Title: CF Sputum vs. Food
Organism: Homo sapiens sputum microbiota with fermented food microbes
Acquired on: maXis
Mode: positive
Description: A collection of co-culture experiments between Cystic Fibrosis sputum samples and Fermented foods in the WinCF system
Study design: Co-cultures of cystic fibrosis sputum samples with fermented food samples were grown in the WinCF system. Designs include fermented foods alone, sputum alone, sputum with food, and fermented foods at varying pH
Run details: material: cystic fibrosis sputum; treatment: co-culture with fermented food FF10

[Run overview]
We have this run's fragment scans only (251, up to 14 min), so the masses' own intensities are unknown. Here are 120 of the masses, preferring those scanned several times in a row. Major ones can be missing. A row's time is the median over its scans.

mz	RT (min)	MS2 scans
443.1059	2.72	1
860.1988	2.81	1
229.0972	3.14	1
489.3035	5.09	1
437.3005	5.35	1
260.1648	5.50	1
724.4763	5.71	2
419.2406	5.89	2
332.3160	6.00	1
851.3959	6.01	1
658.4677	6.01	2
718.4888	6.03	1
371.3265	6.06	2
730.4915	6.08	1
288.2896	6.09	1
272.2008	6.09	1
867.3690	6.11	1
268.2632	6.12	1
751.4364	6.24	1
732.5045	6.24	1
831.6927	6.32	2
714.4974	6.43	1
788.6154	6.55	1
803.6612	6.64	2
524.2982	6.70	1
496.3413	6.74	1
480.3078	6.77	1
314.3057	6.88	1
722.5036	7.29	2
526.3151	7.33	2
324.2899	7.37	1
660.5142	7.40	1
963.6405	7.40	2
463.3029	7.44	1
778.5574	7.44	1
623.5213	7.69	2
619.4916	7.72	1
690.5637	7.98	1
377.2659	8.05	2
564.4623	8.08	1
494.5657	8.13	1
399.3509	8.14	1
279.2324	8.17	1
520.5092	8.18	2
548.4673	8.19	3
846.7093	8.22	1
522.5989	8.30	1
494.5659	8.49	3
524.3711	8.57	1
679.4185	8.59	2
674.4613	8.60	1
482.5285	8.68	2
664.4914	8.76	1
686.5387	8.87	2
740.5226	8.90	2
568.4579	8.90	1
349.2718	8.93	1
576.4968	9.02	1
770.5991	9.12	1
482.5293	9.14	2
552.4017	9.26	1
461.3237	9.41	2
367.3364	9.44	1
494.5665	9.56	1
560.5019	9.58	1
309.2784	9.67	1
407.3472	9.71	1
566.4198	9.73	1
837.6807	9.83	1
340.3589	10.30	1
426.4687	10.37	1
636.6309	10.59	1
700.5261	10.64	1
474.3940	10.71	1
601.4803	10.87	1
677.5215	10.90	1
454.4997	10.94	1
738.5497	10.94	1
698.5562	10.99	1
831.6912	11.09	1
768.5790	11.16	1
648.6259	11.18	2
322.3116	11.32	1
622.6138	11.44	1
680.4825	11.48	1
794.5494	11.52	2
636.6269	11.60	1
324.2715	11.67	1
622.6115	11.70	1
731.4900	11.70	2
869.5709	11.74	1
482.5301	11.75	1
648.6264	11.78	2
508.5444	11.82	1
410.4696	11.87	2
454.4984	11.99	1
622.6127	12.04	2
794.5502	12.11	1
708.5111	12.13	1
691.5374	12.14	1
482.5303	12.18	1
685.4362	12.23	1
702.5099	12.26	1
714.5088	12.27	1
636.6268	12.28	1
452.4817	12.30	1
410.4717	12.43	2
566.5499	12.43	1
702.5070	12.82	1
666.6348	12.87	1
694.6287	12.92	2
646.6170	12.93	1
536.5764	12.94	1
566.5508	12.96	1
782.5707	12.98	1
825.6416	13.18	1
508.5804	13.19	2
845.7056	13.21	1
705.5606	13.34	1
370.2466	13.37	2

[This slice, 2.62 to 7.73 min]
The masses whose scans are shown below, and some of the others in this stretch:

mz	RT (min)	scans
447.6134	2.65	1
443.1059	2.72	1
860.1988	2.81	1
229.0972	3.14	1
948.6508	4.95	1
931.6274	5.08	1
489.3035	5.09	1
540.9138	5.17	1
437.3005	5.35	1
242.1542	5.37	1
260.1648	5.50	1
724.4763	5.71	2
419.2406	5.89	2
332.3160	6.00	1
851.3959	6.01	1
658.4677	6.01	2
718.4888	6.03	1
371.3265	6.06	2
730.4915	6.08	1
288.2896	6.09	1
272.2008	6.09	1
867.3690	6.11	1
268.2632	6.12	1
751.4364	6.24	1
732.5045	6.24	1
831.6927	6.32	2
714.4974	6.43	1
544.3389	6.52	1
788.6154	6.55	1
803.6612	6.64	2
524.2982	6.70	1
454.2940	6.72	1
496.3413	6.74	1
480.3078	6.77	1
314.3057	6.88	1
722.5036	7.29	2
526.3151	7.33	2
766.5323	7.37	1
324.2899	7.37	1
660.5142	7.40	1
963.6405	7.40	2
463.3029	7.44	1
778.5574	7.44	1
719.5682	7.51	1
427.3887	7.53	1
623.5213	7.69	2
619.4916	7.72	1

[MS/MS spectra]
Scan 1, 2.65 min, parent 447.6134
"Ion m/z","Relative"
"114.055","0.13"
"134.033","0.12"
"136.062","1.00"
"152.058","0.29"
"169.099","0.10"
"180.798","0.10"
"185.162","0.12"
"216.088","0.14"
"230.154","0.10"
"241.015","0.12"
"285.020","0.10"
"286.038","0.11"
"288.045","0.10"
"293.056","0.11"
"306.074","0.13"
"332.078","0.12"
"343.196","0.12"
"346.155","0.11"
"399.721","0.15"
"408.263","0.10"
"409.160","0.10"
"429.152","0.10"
Small ions: 136.062 C5H6N5+, 114.055 C5H8NO2+. Commonly read as 136.062 (protonated adenine), though other structures fit.

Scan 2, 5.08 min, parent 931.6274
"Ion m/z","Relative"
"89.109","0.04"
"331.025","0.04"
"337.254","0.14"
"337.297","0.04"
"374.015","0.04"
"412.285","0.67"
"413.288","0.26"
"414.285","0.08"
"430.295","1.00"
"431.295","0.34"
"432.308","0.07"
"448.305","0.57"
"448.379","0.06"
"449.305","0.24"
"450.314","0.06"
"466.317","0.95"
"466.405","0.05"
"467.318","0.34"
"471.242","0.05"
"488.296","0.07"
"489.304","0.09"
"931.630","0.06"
Composition C52H87N2O12+; not identified further. Confidence 1.00.

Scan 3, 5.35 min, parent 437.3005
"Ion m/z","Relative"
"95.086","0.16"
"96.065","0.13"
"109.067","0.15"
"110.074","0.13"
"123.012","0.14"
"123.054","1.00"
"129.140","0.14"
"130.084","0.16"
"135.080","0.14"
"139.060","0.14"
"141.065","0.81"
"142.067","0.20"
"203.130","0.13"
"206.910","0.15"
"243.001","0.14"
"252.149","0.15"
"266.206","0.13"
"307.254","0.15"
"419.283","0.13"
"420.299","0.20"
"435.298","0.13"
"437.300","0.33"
Small ions: 95.086 C7H11+.

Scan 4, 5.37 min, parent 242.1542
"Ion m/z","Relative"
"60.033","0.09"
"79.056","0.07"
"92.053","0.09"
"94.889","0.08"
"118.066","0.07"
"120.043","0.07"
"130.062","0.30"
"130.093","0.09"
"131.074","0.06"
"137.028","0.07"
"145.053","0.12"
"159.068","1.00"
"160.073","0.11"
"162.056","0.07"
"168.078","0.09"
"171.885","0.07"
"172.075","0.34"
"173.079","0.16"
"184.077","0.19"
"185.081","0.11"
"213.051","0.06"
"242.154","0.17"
Composition C16H20NO+; not identified further. Confidence 1.00.

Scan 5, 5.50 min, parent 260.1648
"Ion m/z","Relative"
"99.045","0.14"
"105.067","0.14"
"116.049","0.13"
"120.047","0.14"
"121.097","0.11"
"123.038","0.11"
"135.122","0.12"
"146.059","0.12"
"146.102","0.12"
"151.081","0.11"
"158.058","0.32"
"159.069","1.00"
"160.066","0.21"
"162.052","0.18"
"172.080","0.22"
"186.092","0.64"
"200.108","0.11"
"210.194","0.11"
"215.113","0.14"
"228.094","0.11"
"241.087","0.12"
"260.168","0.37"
Ion C16H22NO2+, likely [M+H]+ of C16H21NO2; structure open. Some main peaks are unassigned, so the spectrum may be mixed.

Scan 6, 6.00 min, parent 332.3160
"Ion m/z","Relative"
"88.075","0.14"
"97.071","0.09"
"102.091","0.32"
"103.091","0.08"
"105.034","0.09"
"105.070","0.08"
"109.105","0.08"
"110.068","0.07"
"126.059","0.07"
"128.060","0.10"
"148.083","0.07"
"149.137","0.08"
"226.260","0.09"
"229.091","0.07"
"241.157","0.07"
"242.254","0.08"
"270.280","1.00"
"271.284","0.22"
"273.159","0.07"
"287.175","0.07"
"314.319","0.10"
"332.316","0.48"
Best ion formula, uncertain: C19H42NO3+. Confidence 0.85.

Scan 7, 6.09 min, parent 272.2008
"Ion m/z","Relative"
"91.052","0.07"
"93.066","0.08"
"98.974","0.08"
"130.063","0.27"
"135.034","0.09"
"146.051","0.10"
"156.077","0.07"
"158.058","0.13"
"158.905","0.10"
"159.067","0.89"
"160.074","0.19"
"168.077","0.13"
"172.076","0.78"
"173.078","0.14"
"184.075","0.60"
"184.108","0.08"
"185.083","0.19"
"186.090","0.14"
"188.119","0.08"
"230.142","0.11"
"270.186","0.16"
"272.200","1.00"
Not annotated.

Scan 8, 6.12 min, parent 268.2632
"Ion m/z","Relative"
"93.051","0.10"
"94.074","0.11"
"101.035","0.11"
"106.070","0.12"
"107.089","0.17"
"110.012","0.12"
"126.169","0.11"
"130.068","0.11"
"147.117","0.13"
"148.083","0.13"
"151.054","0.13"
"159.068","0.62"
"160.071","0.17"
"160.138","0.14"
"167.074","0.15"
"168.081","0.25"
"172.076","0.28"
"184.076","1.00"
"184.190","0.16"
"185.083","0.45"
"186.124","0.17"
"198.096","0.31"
Unknown.

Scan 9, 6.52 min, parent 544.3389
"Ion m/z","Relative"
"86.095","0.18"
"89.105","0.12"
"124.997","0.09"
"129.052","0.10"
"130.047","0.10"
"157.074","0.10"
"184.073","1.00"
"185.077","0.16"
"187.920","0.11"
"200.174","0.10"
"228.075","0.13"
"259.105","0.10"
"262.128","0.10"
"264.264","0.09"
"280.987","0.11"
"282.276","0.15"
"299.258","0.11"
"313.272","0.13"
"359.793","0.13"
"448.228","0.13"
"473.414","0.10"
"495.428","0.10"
Ion C28H51NO7P+, likely [M+H]+ of C28H50NO7P; structure open.

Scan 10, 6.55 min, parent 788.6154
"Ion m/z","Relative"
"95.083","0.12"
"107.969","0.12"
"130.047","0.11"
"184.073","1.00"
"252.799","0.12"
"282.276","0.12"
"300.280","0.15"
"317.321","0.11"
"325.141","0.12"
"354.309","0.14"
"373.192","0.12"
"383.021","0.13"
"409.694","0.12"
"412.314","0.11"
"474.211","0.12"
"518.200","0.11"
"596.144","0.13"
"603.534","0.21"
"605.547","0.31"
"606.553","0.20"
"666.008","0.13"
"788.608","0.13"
Level 3: PC 36:1 | C44H86NO8P | [M+H]+.

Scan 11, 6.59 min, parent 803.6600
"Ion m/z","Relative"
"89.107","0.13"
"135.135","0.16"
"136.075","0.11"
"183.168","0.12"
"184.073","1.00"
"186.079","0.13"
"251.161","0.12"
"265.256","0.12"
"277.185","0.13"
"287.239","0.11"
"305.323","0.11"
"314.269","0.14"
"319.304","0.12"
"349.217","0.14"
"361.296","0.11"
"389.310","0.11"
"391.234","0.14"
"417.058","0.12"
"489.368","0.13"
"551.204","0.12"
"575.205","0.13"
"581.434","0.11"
Best ion formula, uncertain: C45H92N2O7P+. A better scan would help confirm this.

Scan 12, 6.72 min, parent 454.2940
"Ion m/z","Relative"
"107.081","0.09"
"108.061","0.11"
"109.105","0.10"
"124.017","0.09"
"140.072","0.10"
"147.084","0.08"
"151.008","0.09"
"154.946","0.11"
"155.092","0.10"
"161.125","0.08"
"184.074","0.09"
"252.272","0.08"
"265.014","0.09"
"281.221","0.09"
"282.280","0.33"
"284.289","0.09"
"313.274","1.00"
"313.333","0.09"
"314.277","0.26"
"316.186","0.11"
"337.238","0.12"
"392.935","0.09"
Best ion formula, uncertain: C21H45NO7P+. Confidence 0.59. Class: Glycerophospholipids.

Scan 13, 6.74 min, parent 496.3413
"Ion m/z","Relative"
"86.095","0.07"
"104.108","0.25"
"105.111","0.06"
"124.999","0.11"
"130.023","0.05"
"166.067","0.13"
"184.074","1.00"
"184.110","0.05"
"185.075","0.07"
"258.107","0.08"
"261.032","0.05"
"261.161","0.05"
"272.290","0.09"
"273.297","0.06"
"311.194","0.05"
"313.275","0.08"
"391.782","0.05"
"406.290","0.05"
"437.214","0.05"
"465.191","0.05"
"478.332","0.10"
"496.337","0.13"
lysophosphatidylcholine; LPC 16:0; C24H50NO7P; [M+H]+. The spectrum gives chain length, not branching or attachment site.

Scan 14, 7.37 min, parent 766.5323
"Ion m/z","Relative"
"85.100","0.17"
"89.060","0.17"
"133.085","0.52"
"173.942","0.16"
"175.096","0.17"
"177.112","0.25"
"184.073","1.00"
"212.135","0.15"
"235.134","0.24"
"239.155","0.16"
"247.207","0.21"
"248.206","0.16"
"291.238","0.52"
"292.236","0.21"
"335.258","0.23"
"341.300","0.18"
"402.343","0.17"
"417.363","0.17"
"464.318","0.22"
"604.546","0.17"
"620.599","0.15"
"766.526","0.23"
Small ions: 89.060 C4H9O2+. Commonly read as 89.060 (polyethylene glycol unit), though other structures fit.

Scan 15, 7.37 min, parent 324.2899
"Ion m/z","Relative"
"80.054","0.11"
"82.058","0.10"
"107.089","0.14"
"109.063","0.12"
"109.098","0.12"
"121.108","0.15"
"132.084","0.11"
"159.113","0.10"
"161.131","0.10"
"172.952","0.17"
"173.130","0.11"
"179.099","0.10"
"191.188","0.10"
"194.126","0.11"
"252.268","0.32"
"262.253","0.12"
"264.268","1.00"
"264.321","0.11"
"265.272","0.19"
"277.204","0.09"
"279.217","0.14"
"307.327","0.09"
Composition C20H38NO2+; not identified further.

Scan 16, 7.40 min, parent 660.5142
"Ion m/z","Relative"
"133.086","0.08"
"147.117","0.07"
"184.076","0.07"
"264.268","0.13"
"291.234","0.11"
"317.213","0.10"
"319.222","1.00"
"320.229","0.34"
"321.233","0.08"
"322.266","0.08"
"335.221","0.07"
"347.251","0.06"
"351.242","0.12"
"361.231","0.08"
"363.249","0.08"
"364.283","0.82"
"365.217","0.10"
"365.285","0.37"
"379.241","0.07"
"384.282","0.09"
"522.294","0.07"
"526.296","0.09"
Small ions: 147.117 C11H15+, 133.086 C6H13O3+.

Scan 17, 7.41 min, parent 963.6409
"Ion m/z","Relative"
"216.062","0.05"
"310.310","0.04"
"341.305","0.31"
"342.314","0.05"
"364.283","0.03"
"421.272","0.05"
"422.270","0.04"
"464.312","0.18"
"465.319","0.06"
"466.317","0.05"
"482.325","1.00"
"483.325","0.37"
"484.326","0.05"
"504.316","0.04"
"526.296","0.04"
Composition C46H97N2O14P2+; not identified further. Confidence 0.95.

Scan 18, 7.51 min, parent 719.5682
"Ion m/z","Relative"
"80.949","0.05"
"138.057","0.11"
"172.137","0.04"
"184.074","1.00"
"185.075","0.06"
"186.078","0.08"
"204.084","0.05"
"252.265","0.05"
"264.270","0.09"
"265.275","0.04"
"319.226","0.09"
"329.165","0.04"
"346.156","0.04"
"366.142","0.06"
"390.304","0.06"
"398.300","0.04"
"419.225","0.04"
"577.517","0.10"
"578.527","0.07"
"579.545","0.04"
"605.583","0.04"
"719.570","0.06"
A weak lead: SM 34:1;O3, C39H79N2O7P, [M+H]+. Confidence 0.57.

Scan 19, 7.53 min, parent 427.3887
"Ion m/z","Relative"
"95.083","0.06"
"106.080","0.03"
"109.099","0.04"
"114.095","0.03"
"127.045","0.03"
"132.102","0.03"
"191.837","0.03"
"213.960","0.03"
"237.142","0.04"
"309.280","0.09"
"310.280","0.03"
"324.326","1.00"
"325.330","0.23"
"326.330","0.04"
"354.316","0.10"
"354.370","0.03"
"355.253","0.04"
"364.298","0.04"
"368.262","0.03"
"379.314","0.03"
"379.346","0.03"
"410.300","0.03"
Ion C25H51N2O3+, likely [M+H]+ of C25H50N2O3; structure open. Confidence 0.97.
Chance of each structure for C25H50N2O3 [M+H]+:
- carboxymethyl-dimethyl-[3-(octadecanoylamino)propyl]azanium, CCCCCCCCCCCCCCCCCC(=O)NCCC[N+](C)(C)CC(=O)[O-] 38%
- CC(C)CCCCCCCCCCCCCCC(=O)NCCC[N+](C)(C)CC(=O)[O-] 4%
- none of these 58%

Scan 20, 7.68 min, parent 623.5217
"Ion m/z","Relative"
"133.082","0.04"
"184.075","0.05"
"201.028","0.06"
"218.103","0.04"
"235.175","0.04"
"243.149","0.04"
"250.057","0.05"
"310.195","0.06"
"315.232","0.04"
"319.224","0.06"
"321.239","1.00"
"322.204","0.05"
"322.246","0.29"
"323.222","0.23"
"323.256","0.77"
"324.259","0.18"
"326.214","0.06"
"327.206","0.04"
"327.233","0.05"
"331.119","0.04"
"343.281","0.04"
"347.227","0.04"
Composition C36H72NaO6+; not identified further. Confidence 0.94.

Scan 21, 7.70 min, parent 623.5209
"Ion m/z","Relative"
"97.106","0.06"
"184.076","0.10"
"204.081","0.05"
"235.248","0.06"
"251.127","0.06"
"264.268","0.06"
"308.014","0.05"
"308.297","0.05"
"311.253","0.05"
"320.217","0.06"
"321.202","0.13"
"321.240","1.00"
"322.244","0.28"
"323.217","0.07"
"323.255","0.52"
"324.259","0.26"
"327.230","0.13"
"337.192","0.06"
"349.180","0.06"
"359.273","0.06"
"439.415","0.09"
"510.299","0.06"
Composition C36H72NaO6+; not identified further. A better scan would help confirm this. Confidence 0.92.

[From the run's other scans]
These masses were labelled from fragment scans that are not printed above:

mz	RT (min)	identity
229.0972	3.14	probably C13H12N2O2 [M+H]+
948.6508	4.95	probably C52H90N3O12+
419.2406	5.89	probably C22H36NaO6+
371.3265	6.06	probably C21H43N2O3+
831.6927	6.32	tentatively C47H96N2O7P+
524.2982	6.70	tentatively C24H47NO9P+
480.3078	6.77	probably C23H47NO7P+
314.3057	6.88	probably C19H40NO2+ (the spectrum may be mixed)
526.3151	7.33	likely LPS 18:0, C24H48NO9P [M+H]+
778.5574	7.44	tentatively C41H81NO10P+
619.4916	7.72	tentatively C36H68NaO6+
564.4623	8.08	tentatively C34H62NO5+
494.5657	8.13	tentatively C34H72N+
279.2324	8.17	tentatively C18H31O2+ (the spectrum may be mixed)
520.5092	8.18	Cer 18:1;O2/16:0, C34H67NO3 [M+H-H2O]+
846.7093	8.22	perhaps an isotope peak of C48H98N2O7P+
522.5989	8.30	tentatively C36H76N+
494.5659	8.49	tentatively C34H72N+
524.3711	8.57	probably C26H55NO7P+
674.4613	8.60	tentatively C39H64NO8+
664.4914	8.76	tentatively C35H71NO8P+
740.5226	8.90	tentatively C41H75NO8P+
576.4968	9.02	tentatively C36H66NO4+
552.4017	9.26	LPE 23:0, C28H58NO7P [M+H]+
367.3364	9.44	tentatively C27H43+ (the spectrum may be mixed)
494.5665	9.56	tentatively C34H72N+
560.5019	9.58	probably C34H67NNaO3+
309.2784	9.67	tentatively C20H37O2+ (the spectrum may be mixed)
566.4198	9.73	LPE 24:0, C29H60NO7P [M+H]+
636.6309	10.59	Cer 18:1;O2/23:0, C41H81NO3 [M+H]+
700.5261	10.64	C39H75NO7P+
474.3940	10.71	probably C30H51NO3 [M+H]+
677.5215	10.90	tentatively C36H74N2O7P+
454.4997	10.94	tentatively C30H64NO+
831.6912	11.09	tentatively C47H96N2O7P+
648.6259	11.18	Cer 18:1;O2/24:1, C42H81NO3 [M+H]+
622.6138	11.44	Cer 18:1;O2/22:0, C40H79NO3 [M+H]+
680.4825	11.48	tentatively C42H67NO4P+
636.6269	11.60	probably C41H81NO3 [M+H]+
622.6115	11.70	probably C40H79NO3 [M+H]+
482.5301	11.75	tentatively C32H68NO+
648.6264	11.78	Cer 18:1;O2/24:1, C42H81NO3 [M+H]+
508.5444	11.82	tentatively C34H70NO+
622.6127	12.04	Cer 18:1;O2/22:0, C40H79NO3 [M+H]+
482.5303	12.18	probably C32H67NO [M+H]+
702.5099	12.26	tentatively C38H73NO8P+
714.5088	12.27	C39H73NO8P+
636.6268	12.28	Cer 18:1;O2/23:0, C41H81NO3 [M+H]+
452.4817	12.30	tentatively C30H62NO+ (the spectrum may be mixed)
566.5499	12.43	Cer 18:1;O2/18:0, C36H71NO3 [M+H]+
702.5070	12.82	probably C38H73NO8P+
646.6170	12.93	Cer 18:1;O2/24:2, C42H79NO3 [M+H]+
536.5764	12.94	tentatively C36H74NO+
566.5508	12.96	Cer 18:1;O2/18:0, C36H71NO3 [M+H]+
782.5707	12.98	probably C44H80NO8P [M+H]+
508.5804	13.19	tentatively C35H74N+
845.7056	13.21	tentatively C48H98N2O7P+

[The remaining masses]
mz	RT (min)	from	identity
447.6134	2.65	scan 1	not assigned
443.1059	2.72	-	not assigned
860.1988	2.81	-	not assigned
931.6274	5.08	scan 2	C52H87N2O12+
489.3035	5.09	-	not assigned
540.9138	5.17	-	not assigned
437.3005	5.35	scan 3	not assigned
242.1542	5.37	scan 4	C16H20NO+
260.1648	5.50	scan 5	probably C16H21NO2 [M+H]+ (the spectrum may be mixed)
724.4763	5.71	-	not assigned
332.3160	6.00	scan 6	tentatively C19H42NO3+
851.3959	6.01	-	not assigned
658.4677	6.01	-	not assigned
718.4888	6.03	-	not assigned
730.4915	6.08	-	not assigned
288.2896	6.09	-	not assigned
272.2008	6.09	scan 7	not assigned
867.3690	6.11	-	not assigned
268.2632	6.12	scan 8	not assigned
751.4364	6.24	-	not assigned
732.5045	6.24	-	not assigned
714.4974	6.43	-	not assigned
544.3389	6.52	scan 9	probably C28H50NO7P [M+H]+
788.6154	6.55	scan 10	PC 36:1, C44H86NO8P [M+H]+
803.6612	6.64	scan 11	tentatively C45H92N2O7P+
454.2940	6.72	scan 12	tentatively C21H45NO7P+
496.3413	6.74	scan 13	LPC 16:0, C24H50NO7P [M+H]+
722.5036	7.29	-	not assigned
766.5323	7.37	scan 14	not assigned
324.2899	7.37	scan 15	probably C20H38NO2+
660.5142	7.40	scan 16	not assigned
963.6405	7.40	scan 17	C46H97N2O14P2+
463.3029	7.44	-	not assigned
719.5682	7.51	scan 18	tentatively SM 34:1;O3, C39H79N2O7P [M+H]+
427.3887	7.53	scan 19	probably C25H50N2O3 [M+H]+
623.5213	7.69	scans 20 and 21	C36H72NaO6+
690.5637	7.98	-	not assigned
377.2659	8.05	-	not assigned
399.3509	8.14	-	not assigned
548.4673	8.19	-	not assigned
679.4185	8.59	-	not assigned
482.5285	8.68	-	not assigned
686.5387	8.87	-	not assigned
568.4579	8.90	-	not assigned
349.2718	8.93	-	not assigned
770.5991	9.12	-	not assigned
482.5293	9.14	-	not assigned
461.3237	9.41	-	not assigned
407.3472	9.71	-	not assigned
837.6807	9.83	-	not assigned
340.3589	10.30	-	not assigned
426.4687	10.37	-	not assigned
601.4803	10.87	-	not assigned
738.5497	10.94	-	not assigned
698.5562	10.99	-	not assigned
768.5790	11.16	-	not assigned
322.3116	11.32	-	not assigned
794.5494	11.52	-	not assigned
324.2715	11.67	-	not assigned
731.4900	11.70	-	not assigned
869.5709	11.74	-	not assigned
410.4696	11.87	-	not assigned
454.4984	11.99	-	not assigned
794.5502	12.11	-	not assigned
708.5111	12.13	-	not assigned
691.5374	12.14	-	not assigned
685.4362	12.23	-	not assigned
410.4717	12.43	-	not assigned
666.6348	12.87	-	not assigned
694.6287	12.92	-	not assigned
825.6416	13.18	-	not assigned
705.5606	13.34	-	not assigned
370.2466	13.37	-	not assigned